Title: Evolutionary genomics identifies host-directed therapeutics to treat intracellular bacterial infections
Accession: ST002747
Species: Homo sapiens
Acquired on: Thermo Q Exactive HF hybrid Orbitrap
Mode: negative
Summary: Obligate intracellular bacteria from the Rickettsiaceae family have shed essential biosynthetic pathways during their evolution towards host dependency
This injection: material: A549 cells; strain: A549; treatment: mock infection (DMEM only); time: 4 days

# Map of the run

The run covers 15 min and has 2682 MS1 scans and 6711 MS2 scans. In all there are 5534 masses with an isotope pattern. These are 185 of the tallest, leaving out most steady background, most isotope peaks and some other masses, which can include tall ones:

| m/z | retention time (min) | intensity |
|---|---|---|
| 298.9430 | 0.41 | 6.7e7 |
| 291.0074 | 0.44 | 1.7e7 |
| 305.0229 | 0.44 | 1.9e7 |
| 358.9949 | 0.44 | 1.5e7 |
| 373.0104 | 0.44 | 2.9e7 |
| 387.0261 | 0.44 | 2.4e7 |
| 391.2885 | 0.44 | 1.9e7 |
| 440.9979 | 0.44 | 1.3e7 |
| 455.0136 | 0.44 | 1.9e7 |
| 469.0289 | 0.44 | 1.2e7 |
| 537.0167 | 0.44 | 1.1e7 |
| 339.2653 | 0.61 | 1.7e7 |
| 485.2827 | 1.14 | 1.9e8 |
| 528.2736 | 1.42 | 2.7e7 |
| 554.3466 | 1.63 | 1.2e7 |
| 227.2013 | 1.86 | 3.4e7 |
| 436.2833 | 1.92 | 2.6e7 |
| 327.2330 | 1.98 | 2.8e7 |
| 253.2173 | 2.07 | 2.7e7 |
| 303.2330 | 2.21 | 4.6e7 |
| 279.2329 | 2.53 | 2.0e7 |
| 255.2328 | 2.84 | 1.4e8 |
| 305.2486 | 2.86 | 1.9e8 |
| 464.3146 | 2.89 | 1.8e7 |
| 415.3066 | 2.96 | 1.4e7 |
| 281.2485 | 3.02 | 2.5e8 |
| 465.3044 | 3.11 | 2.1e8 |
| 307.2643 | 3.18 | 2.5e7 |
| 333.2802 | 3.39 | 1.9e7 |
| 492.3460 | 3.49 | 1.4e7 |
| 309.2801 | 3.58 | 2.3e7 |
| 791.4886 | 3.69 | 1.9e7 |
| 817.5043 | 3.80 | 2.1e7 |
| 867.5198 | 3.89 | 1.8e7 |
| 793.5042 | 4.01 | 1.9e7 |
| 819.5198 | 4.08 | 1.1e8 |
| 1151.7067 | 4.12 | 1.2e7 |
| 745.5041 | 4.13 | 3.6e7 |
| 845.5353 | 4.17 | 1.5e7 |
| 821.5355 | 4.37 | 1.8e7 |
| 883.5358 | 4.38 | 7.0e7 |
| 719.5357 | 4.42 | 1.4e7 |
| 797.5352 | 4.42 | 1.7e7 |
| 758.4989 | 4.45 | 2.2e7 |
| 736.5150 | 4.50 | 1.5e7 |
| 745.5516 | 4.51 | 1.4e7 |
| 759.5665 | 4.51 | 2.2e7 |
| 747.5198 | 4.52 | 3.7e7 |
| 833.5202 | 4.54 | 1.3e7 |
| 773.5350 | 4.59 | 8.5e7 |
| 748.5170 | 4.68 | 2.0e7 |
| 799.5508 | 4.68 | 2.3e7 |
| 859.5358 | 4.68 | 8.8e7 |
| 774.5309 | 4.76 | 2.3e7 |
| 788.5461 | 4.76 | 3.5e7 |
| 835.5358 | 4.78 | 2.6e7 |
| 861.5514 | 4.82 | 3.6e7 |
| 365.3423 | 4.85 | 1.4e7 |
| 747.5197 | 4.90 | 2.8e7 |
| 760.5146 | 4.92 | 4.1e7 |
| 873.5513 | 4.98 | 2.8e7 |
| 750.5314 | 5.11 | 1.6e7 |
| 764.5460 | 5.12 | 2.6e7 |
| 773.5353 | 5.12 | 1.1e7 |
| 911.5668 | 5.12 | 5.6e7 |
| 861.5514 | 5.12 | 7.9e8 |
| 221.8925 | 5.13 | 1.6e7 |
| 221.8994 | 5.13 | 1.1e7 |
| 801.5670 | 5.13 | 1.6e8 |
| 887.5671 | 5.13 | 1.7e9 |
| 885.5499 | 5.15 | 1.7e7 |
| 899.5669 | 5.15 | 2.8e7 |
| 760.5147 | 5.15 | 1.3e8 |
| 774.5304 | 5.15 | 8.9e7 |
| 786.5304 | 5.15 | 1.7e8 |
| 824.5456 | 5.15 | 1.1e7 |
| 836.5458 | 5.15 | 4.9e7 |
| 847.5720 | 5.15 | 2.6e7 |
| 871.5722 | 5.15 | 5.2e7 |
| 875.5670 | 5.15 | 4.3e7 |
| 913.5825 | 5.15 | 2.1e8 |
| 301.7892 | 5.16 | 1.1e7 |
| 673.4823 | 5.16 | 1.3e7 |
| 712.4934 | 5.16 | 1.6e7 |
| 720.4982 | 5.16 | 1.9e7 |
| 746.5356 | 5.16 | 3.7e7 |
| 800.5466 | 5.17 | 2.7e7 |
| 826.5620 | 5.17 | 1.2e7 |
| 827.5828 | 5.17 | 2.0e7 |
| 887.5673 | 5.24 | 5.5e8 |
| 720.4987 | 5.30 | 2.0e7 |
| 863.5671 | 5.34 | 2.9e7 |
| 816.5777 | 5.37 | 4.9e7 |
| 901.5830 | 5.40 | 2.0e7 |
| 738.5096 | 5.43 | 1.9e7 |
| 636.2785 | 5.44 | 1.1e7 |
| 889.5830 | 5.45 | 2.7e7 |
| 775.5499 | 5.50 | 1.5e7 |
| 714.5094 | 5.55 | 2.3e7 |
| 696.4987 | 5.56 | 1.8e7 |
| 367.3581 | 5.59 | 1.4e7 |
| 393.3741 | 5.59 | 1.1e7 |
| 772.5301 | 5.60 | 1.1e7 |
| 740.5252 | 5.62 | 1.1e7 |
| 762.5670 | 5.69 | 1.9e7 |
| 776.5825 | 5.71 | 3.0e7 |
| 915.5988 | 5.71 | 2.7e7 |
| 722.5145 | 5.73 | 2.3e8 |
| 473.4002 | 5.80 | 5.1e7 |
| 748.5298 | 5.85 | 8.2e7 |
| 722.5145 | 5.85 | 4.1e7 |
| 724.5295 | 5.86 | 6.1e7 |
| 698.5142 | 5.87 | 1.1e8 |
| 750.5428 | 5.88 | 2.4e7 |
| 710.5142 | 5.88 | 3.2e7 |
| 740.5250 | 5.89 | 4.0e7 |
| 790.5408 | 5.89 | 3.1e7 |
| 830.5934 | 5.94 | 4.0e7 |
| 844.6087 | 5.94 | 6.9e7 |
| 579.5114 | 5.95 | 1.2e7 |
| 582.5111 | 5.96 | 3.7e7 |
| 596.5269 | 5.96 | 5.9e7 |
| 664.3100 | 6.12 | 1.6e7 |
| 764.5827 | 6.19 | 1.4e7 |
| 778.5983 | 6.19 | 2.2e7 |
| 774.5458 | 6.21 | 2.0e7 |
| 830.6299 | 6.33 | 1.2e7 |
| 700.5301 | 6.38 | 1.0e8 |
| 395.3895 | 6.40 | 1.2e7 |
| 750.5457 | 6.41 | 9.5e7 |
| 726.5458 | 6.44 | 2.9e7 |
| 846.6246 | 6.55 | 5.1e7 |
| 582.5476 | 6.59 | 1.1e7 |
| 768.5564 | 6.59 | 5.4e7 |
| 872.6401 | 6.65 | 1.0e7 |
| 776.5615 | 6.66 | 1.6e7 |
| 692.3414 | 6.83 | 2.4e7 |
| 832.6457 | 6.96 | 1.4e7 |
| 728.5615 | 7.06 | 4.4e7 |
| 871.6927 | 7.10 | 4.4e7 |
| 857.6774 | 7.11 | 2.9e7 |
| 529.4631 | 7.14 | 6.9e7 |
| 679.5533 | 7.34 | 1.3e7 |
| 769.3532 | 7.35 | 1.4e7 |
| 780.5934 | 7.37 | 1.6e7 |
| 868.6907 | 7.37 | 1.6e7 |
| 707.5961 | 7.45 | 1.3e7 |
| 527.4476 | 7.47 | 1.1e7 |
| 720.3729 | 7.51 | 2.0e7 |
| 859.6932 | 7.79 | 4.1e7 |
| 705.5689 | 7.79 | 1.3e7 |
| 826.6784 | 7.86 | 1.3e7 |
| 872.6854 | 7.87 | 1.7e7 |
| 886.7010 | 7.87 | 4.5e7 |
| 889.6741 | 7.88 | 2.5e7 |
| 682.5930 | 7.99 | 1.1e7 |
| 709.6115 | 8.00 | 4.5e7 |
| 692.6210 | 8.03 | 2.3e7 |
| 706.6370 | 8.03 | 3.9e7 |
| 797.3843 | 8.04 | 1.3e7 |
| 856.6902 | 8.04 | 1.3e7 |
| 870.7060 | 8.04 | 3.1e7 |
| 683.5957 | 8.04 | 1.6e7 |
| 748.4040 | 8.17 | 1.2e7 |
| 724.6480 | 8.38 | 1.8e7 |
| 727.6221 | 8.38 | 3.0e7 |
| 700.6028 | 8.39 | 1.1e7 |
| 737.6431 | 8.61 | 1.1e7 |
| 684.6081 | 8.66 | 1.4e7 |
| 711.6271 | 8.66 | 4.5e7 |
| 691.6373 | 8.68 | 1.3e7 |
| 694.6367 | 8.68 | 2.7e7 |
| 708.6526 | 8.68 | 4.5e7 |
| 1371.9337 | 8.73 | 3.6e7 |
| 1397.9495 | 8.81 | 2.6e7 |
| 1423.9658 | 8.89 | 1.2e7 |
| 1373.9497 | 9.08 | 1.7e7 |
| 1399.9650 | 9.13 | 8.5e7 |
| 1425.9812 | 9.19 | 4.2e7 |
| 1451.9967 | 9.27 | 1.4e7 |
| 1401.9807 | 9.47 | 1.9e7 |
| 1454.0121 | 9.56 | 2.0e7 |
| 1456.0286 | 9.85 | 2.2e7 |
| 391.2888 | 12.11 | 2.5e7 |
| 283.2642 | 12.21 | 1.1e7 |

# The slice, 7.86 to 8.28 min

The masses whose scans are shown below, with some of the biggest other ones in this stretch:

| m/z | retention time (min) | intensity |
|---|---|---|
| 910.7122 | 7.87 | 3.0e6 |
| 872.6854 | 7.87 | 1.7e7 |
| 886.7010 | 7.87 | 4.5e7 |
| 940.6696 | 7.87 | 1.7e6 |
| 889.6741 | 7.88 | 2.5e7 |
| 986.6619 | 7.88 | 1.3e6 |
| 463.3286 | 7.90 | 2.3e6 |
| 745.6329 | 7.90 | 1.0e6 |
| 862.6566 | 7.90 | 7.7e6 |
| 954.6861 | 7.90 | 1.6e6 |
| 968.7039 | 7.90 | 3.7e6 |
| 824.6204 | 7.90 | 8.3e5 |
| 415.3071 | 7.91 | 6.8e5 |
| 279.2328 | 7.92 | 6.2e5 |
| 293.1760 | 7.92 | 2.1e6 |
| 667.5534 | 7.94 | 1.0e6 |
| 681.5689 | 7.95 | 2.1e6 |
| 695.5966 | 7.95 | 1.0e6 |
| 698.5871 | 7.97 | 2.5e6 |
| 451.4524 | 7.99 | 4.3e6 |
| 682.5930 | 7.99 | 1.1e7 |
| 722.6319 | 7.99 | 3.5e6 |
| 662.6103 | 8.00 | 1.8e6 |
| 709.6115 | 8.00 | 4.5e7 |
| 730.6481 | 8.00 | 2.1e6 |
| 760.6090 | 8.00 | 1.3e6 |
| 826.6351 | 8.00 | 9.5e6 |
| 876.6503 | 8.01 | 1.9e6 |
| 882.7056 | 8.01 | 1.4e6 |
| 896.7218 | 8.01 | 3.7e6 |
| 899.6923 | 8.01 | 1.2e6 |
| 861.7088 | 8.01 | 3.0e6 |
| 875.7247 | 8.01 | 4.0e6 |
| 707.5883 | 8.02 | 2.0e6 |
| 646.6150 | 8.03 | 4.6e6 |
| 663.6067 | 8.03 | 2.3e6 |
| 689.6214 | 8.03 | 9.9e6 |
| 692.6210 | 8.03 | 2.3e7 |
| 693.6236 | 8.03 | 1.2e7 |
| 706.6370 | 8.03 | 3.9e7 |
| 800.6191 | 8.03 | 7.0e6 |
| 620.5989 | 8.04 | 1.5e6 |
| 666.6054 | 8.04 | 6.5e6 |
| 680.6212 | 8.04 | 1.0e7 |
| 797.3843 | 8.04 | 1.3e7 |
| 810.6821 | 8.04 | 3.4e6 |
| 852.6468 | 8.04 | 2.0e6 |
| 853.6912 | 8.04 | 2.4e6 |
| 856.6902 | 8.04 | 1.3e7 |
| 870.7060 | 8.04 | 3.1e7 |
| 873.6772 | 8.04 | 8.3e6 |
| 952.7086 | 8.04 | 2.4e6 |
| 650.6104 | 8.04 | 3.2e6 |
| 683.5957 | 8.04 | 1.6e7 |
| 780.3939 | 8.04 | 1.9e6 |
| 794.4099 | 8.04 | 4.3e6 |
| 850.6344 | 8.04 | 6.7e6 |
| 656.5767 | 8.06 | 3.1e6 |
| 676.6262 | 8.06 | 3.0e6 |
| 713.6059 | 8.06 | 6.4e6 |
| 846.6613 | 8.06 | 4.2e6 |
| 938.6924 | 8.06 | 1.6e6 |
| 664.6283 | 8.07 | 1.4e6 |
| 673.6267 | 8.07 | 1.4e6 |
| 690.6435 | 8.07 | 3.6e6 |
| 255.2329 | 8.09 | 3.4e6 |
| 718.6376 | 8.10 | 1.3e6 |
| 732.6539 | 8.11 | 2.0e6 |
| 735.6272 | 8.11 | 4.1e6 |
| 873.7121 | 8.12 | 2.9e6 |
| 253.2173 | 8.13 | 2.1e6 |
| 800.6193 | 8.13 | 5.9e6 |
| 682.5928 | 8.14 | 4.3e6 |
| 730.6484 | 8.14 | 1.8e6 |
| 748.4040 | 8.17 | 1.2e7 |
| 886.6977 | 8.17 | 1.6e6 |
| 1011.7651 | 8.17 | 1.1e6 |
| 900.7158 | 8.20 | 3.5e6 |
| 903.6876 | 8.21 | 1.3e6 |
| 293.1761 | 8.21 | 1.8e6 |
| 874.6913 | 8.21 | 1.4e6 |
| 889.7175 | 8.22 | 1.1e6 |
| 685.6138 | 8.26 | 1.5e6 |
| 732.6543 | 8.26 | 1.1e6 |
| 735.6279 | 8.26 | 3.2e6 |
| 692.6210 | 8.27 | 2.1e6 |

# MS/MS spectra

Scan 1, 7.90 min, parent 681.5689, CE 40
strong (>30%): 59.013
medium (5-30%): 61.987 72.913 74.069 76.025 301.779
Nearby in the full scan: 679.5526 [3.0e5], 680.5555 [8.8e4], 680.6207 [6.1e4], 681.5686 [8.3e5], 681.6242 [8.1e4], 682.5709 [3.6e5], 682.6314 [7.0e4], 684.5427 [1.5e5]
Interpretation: Best ion formula, uncertain: C41H77O7-. This scan alone may not settle the call.

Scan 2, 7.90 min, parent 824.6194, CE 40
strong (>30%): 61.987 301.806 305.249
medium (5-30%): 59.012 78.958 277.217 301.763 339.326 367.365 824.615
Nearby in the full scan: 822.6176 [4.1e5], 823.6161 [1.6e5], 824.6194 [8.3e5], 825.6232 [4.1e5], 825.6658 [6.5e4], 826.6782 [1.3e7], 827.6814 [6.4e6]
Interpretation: The ion is C47H87NO8P-. This scan alone may not settle the call.

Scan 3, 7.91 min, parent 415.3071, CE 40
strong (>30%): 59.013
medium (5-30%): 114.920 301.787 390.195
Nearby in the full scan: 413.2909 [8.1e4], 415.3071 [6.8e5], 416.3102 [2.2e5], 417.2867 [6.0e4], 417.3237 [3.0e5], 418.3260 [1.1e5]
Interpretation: Best ion formula, uncertain: C23H43O6-.

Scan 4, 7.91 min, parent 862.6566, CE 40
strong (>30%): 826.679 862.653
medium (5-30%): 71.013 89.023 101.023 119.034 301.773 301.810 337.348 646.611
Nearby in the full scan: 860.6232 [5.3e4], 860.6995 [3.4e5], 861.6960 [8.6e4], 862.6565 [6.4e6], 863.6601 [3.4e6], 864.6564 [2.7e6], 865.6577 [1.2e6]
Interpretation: Likely the lipid HexCer 42:1;O3 (C48H93NO9, [M+Cl]-). Confidence 0.73.
Peaks:
89.023 C3H5O3-
101.023 C4H5O3-
826.679 C48H92NO9- loss of HCl
862.653 precursor

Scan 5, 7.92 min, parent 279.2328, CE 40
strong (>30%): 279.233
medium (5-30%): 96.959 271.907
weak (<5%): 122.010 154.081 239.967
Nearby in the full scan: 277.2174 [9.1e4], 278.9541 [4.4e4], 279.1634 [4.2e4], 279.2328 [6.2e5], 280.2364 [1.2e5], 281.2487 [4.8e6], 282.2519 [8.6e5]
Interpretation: The ion is C18H31O2-. May be an in-source fragment.

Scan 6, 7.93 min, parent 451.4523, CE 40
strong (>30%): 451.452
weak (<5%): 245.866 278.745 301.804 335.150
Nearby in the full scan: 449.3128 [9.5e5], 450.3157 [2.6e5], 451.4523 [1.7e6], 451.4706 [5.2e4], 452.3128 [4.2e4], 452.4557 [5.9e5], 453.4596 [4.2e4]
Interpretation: Best ion formula, uncertain: C30H59O2-. This scan alone may not settle the call.

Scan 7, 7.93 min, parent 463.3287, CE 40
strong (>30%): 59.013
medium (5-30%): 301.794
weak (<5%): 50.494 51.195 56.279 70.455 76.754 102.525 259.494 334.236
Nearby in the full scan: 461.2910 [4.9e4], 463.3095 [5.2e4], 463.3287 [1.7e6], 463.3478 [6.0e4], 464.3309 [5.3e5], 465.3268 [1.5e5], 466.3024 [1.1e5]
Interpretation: Best ion formula, uncertain: C24H47O8-. This scan alone may not settle the call.

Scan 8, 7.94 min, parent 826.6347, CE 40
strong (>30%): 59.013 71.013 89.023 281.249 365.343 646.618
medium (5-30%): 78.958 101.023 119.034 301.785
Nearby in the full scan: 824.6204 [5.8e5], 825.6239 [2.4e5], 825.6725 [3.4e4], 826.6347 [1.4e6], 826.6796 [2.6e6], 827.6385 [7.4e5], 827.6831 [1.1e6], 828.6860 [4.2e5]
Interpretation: Tentatively the lipid PE 42:2 (C47H90NO8P, [M-H]-). Confidence 0.61. The spectrum may be mixed.
Peaks:
119.034 C4H7O4-
281.249 C18H33O2-
365.343 C24H45O2-

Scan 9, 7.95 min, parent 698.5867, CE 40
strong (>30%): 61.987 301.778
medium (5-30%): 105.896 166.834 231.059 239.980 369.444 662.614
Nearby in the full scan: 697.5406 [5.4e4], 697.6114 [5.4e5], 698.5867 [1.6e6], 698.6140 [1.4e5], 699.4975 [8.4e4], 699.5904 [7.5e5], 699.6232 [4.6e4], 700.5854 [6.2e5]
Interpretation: Likely inorganic or metal-containing ion. Confidence 0.80.

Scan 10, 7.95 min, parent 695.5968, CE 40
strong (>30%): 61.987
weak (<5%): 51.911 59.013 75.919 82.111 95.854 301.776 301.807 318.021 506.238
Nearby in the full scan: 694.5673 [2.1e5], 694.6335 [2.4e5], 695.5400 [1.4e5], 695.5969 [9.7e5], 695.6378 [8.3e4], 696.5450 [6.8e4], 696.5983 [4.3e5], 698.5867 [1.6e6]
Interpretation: Likely inorganic or metal-containing ion. Confidence 0.65.

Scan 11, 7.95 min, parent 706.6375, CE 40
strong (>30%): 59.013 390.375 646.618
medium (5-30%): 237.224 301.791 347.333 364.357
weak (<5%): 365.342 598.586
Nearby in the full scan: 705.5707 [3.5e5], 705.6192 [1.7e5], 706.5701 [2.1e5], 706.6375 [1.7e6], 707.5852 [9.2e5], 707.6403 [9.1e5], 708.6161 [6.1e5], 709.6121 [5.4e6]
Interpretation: The ion is C44H84NO5-. This scan alone may not settle the call.

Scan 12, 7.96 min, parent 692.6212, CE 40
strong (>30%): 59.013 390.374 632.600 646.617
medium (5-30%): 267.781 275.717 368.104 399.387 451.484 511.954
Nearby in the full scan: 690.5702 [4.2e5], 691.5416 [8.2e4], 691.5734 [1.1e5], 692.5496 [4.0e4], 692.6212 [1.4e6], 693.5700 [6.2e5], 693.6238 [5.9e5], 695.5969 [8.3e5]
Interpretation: Elutes with scan 11, and together they fit one molecule, C42H81NO3, as [M+CH3COO]- there and [M+HCOO]- here. That would make the ion C43H82NO5-.

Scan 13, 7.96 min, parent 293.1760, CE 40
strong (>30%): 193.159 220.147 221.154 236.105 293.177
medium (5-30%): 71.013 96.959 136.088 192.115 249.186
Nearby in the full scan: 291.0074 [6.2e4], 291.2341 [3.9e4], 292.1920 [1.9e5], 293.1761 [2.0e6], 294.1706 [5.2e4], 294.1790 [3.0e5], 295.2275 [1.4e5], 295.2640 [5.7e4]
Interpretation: Precursor ion composition C17H25O4-; no structure assigned.
Peaks:
71.013 C3H3O2-
136.088 C9H12O-•
192.115 C12H16O2-•
193.159 C13H21O-
220.147 C14H20O2-•
221.154 C14H21O2- loss of C3H4O2
236.105 C13H16O4-•
249.186 C16H25O2- loss of CO2
293.177 precursor

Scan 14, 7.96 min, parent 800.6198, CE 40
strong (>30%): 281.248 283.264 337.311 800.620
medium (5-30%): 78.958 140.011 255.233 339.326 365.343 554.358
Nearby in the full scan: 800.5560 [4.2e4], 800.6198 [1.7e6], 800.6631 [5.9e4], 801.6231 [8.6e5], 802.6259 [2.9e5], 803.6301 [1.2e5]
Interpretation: phosphatidylethanolamine; PE 40:1; C45H88NO8P; [M-H]-.
Peaks:
78.958 O3P-
255.233 C16H31O2-
281.248 C18H33O2-
283.264 C18H35O2-
337.311 C22H41O2-
339.326 C22H43O2-
365.343 C24H45O2-
800.620 precursor

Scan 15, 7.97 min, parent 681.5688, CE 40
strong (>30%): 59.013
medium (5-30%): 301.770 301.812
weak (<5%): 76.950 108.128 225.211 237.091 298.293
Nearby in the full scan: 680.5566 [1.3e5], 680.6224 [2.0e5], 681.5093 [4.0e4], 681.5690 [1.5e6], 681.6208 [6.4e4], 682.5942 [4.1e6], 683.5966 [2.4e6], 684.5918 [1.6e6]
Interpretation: Best ion formula, uncertain: C41H77O7-. This scan alone may not settle the call.

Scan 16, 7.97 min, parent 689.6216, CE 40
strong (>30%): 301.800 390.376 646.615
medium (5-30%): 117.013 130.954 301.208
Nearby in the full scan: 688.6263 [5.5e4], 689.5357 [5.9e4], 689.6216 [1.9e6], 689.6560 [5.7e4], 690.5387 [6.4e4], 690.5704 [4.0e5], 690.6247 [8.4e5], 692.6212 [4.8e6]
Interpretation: Likely inorganic or metal-containing ion. Confidence 0.80.

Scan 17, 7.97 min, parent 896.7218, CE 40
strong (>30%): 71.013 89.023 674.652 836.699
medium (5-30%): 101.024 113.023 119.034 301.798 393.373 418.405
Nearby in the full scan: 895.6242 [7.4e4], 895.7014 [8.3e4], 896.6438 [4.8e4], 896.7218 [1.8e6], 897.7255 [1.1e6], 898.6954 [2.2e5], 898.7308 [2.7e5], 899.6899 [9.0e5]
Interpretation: Tentatively the lipid HexCer 44:2;O2 (C50H95NO8, [M+CH3COO]-).

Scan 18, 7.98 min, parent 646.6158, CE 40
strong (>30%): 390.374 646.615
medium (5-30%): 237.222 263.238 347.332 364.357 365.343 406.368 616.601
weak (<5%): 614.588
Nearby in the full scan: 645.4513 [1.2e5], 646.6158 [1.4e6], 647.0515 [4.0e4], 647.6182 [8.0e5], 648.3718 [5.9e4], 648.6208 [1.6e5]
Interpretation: Appears at about the same time as scan 11, and the two masses fit one molecule, C42H81NO3, as [M+CH3COO]- there and [M-H]- here. The ion is then C42H80NO3-.
Peaks:
237.222 C16H29O-
263.238 C18H31O-
347.332 C24H43O-
365.343 C24H45O2-
390.374 C26H48NO-
406.368 C26H48NO2-
614.588 C41H76NO2- loss of CH4O
646.615 precursor

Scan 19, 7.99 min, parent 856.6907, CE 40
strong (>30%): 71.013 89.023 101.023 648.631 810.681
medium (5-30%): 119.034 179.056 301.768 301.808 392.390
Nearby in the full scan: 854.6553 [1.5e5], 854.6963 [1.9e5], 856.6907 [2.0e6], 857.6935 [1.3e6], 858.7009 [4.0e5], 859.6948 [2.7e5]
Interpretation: The ion is C49H94NO10-. Confidence 0.99.
Peaks:
89.023 C3H5O3-
119.034 C4H7O4-
179.056 C6H11O6-
392.390 C26H50NO-
648.631 C42H82NO3-
810.681 C48H92NO8- loss of CH2O2

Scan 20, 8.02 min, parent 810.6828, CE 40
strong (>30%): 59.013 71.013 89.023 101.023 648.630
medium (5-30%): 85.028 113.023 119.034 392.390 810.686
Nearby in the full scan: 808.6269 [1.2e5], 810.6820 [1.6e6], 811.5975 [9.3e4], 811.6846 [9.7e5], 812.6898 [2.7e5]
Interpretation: Comes out with scan 19, and the two masses fit one molecule, C48H93NO8, as [M+HCOO]- there and [M-H]- here. That would make the ion C48H92NO8-.

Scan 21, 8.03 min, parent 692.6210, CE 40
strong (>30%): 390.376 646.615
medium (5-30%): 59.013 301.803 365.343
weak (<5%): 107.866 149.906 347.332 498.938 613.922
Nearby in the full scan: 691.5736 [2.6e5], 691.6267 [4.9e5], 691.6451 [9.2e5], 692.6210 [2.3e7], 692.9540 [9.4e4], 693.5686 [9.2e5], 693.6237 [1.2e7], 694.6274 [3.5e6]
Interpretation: Elutes with scan 11, and together they fit one molecule, C42H81NO3, as [M+CH3COO]- there and [M+HCOO]- here. The ion is then C43H82NO5-.
Peaks:
347.332 C24H43O-
365.343 C24H45O2-
646.615 C42H80NO3- loss of CH2O2

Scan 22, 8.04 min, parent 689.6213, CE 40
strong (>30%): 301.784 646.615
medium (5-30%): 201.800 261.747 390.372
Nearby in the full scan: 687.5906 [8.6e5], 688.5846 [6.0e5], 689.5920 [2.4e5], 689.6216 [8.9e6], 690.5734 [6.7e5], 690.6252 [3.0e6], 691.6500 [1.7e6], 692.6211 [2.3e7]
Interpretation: Likely inorganic or metal-containing ion. Confidence 0.80.

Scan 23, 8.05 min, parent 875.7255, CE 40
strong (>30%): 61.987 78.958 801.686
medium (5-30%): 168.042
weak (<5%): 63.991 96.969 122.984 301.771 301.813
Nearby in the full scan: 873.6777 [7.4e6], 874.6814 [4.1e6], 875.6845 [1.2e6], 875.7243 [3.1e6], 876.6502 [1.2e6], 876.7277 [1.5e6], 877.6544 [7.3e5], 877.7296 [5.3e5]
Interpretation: Best ion formula, uncertain: C49H100N2O8P-.

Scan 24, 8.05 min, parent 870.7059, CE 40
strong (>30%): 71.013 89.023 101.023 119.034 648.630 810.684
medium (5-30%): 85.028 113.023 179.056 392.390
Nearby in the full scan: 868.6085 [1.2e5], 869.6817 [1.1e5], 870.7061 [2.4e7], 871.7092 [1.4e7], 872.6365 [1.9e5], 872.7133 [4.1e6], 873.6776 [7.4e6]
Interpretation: Comes out with scan 19, and the two masses fit one molecule, C48H93NO8, as [M+HCOO]- there and [M+CH3COO]- here. Lipid HexCer 42:1;O2 (C48H93NO8, [M+CH3COO]-); chains and positions are not fixed. Confidence 0.98.
Peaks:
85.028 C4H5O2-
113.023 C5H5O3-
179.056 C6H11O6-
392.390 C26H50NO-
648.630 C42H82NO3-
810.684 C48H92NO8- loss of C2H4O2

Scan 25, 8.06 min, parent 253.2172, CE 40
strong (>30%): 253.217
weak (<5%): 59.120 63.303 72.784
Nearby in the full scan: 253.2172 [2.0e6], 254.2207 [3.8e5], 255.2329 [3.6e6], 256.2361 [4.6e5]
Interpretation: Best ion formula, uncertain: C16H29O2-. This scan alone may not settle the call.

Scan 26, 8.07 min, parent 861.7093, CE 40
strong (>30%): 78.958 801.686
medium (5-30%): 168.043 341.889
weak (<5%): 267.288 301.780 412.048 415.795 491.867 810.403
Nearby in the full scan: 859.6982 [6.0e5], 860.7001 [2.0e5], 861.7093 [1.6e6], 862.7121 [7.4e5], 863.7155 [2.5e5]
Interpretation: Fragments are those of a sphingomyelin. Mass fits SM 42:0;O2, C47H97N2O6P, as [M+HCOO]-.
Peaks:
168.043 C4H11NO4P-
801.686 C46H94N2O6P- loss of C2H4O2

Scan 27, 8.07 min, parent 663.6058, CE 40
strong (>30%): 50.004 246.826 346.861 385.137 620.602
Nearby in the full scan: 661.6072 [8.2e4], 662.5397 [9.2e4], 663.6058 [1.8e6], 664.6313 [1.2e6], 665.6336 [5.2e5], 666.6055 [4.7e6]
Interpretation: Likely inorganic or metal-containing ion. Confidence 0.65.

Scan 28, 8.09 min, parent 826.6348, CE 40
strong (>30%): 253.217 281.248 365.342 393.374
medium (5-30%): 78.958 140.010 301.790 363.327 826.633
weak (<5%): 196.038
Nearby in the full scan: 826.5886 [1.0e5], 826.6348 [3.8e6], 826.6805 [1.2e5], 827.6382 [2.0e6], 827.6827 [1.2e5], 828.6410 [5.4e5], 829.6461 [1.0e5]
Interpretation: PE 42:2, C47H90NO8P, [M-H]-; phosphatidylethanolamine by its class-specific fragments. Sum composition; the individual chains are not resolved.
Peaks:
253.217 C16H29O2-
281.248 C18H33O2-
363.327 C24H43O2-
365.342 C24H45O2-
393.374 C26H49O2-
826.633 precursor

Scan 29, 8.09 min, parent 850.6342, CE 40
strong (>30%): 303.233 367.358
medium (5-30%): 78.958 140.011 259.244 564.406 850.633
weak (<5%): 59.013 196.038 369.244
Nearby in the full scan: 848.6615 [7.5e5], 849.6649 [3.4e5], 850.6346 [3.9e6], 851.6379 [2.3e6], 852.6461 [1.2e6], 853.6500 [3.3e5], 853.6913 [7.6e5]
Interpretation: The fragments point to phosphatidylethanolamine: PE 20:4_24:0, C49H90NO8P, [M-H]-.
Peaks:
59.013 C2H3O2-
140.011 C2H7NO4P-
259.244 C19H31-
303.233 C20H31O2-
367.358 C24H47O2-
850.633 precursor

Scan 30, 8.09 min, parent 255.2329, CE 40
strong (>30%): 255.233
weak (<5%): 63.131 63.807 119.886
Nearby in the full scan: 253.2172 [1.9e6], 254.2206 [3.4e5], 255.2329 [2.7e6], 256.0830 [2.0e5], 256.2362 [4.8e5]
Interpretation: Best ion formula, uncertain: C16H31O2-. This scan alone may not settle the call.

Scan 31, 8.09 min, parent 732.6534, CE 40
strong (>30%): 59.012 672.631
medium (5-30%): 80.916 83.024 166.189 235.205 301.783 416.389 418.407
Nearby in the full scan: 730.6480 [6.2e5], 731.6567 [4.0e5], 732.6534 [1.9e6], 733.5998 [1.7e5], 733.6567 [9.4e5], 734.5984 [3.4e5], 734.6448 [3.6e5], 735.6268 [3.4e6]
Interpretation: Best ion formula, uncertain: C46H86NO5-. Confidence 0.62.
Peaks:
416.389 C28H50NO-
672.631 C44H82NO3- loss of C2H4O2

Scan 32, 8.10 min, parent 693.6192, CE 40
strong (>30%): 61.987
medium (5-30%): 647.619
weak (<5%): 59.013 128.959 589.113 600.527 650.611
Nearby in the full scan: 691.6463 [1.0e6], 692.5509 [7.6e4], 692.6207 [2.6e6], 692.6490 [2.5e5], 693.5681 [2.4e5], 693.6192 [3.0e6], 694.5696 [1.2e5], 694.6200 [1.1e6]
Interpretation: Likely inorganic or metal-containing ion. Confidence 0.80.

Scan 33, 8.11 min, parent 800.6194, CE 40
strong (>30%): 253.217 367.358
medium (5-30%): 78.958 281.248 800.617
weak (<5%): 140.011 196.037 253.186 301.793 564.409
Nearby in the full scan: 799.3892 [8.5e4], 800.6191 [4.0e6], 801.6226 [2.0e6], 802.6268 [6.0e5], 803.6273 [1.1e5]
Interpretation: Lipid: PE 16:1_24:0 (C45H88NO8P, [M-H]-).
Peaks:
140.011 C2H7NO4P-
253.217 C16H29O2-
281.248 C18H33O2-
367.358 C24H47O2-
800.617 precursor

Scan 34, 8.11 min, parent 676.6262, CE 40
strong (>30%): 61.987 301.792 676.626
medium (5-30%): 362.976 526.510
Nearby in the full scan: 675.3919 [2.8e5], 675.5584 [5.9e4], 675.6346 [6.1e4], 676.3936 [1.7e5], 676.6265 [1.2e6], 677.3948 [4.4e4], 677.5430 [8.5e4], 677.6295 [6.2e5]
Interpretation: Likely inorganic or metal-containing ion. Confidence 0.65.

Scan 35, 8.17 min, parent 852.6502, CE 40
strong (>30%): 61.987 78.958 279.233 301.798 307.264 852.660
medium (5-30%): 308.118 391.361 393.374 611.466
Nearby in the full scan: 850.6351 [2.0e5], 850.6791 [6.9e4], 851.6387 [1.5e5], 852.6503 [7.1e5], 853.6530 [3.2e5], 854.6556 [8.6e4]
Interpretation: The ion is C49H91NO8P-. This scan alone may not settle the call.

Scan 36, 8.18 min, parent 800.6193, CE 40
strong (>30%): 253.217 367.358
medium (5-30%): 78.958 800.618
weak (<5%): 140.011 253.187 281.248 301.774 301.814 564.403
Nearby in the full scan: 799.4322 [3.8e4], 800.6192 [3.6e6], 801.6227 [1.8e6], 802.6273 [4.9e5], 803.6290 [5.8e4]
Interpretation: The fragments point to phosphatidylethanolamine: PE 16:1_24:0, C45H88NO8P, [M-H]-.
Peaks:
253.217 C16H29O2-
367.358 C24H47O2-
564.403 C29H59NO7P-
800.618 precursor

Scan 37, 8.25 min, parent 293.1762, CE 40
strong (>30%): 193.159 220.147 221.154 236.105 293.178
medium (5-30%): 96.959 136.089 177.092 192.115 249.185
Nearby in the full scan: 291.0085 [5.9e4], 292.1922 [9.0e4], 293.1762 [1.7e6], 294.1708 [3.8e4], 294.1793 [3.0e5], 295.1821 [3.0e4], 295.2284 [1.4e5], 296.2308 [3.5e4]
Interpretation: Formula only (level 4): ion C17H25O4-; adduct uncertain.
Peaks:
136.089 C9H12O-•
177.092 C11H13O2-
192.115 C12H16O2-•
193.159 C13H21O-
220.147 C14H20O2-•
221.154 C14H21O2- loss of C3H4O2
236.105 C13H16O4-•
249.185 C16H25O2- loss of CO2
293.178 precursor

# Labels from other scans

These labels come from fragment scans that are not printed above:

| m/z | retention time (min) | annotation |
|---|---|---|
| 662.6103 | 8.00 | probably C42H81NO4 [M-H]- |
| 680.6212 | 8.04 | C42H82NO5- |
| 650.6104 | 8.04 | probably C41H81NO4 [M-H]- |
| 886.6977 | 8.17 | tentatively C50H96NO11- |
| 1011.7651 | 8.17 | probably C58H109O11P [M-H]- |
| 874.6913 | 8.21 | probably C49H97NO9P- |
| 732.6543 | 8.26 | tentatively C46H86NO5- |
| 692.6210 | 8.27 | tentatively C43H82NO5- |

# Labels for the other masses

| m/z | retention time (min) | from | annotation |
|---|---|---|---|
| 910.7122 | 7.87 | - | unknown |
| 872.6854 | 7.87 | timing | probably [M+HCOO]- of the molecule that gives 862.6566 (likely HexCer 42:1;O3) |
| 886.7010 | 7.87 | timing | probably [M+CH3COO]- of the molecule that gives 862.6566 (likely HexCer 42:1;O3) |
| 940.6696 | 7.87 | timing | probably [M+CF3COO]- of the molecule that gives 862.6566 (likely HexCer 42:1;O3) |
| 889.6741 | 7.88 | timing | probably [M+NO3]- of the molecule that gives 862.6566 (likely HexCer 42:1;O3) |
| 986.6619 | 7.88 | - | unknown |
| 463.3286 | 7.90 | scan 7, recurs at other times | tentatively C24H47O8- (perhaps background, or a peak's tail) |
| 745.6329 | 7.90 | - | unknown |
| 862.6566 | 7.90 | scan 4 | likely HexCer 42:1;O3, C48H93NO9 [M+Cl]- |
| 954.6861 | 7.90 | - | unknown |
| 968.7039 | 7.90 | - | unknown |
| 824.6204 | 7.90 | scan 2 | probably C47H87NO8P- |
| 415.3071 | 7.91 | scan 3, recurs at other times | tentatively C23H43O6- (perhaps background, or a peak's tail) |
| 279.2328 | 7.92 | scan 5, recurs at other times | probably C18H31O2- (perhaps background, or a peak's tail) |
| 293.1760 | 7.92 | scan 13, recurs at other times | C17H25O4- (perhaps background, or a peak's tail) |
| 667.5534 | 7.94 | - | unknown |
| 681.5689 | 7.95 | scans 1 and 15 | tentatively C41H77O7- |
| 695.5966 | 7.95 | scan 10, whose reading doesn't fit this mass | unknown |
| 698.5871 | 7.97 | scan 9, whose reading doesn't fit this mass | unknown |
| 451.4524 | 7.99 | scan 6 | tentatively C30H59O2- |
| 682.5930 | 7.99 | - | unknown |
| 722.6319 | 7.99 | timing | probably [M+CH3COO]- of the molecule that gives 662.6103 (C42H81NO4) |
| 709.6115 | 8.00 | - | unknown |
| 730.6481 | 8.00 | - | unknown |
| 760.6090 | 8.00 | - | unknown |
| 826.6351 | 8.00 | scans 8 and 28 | PE 42:2, C47H90NO8P [M-H]- |
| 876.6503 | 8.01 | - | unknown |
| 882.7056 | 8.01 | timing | probably [M+HCOO]- of the molecule that gives 896.7218 (tentatively HexCer 44:2;O2) |
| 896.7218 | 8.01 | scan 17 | tentatively HexCer 44:2;O2, C50H95NO8 [M+CH3COO]- |
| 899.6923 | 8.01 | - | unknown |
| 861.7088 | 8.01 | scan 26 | SM 42:0;O2, C47H97N2O6P [M+HCOO]- |
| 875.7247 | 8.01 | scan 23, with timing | probably [M+CH3COO]- of the molecule that gives 861.7088 (SM 42:0;O2) |
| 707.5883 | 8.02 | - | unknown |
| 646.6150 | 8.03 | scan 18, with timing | probably [M-H]- of the molecule that gives 706.6370 (C42H81NO3) |
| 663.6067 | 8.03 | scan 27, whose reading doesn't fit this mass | unknown |
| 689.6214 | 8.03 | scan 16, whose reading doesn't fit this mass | unknown |
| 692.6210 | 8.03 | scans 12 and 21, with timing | probably [M+HCOO]- of the molecule that gives 706.6370 (C42H81NO3) |
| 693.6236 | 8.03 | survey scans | probably an isotope peak of 692.6210 |
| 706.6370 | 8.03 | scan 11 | probably C44H84NO5-, which with 646.6150 and 692.6210 fits [M+CH3COO]- of C42H81NO3 |
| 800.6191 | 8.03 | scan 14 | PE 40:1, C45H88NO8P [M-H]- |
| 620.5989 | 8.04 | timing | probably [M-H]- of the molecule that gives 680.6212 (C40H79NO3) |
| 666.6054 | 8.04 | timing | probably [M+HCOO]- of the molecule that gives 680.6212 (C40H79NO3) |
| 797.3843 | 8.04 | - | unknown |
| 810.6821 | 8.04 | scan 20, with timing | probably [M-H]- of the molecule that gives 870.7060 (HexCer 42:1;O2) |
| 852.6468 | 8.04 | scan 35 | probably C49H91NO8P- |
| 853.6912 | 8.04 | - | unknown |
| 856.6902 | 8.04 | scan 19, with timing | probably [M+HCOO]- of the molecule that gives 870.7060 (HexCer 42:1;O2) |
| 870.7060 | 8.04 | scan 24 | HexCer 42:1;O2, C48H93NO8 [M+CH3COO]- |
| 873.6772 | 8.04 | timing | probably [M+NO3]- of the molecule that gives 870.7060 (HexCer 42:1;O2) |
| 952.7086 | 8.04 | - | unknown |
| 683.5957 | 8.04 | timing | probably [M+NO3]- of the molecule that gives 680.6212 (C40H79NO3) |
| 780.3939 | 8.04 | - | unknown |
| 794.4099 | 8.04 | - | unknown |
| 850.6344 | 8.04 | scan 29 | PE 20:4_24:0, C49H90NO8P [M-H]- |
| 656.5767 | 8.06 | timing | probably [M+Cl]- of the molecule that gives 680.6212 (C40H79NO3) |
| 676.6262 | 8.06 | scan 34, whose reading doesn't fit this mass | unknown |
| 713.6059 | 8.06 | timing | probably [M+NO3]- of the molecule that gives 650.6104 (C41H81NO4) |
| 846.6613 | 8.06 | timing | probably [M+Cl]- of the molecule that gives 870.7060 (HexCer 42:1;O2) |
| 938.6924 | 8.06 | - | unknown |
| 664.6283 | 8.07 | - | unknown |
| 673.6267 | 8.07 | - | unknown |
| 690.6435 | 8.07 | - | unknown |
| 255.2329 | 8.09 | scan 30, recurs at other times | tentatively C16H31O2- (perhaps background, or a peak's tail) |
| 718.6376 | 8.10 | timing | probably [M+HCOO]- of the molecule that gives 732.6539 (tentatively C44H83NO3) |
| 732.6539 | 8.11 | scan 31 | tentatively C46H86NO5-, which with 718.6376 and 735.6272 fits [M+CH3COO]- of C44H83NO3 |
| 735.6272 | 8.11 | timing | probably [M+NO3]- of the molecule that gives 732.6539 (tentatively C44H83NO3) |
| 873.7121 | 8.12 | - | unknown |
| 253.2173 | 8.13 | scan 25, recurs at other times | tentatively C16H29O2- (perhaps background, or a peak's tail) |
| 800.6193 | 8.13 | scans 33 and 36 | PE 16:1_24:0, C45H88NO8P [M-H]- |
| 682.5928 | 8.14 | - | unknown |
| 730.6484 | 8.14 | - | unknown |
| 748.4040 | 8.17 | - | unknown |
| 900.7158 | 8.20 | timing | probably [M+CH3COO]- of the molecule that gives 886.6977 (tentatively C49H95NO9) |
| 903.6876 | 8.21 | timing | probably [M+NO3]- of the molecule that gives 886.6977 (tentatively C49H95NO9) |
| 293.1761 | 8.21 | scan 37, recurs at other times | C17H25O4- (perhaps background, or a peak's tail) |
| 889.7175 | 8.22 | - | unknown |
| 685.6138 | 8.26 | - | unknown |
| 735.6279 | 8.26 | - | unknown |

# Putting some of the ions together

- At 7.90 min, 5 masses probably come from one molecule, likely HexCer 42:1;O3 (C48H93NO9): 862.6566 [M+Cl]-, 872.6854 [M+HCOO]-, 886.7010 [M+CH3COO]-, 889.6741 [M+NO3]- and 940.6696 [M+CF3COO]-.
- At 8.00 min, 2 masses probably come from one molecule, C42H81NO4: 662.6103 [M-H]- and 722.6319 [M+CH3COO]-.
- At 8.01 min, 2 masses probably come from one molecule, tentatively HexCer 44:2;O2 (C50H95NO8): 896.7218 [M+CH3COO]- and 882.7056 [M+HCOO]-.
- At 8.01 min, 2 masses probably come from one molecule, SM 42:0;O2 (C47H97N2O6P): 861.7088 [M+HCOO]- and 875.7247 [M+CH3COO]-.
- At 8.03 min, 3 masses probably come from one molecule, C42H81NO3: 706.6370 [M+CH3COO]-, 646.6150 [M-H]- and 692.6210 [M+HCOO]-.
- At 8.04 min, 5 masses probably come from one molecule, HexCer 42:1;O2 (C48H93NO8): 870.7060 [M+CH3COO]-, 810.6821 [M-H]-, 856.6902 [M+HCOO]-, 846.6613 [M+Cl]- and 873.6772 [M+NO3]-.
- At 8.04 min, 5 masses probably come from one molecule, C40H79NO3: 680.6212 [M+CH3COO]-, 620.5989 [M-H]-, 666.6054 [M+HCOO]-, 656.5767 [M+Cl]- and 683.5957 [M+NO3]-.
- At 8.04 min, 2 masses probably come from one molecule, C41H81NO4: 650.6104 [M-H]- and 713.6059 [M+NO3]-.
- At 8.11 min, 3 masses probably come from one molecule, C44H83NO3: 732.6539 [M+CH3COO]-, 718.6376 [M+HCOO]- and 735.6272 [M+NO3]-.
- At 8.17 min, 3 masses probably come from one molecule, C49H95NO9: 886.6977 [M+HCOO]-, 900.7158 [M+CH3COO]- and 903.6876 [M+NO3]-.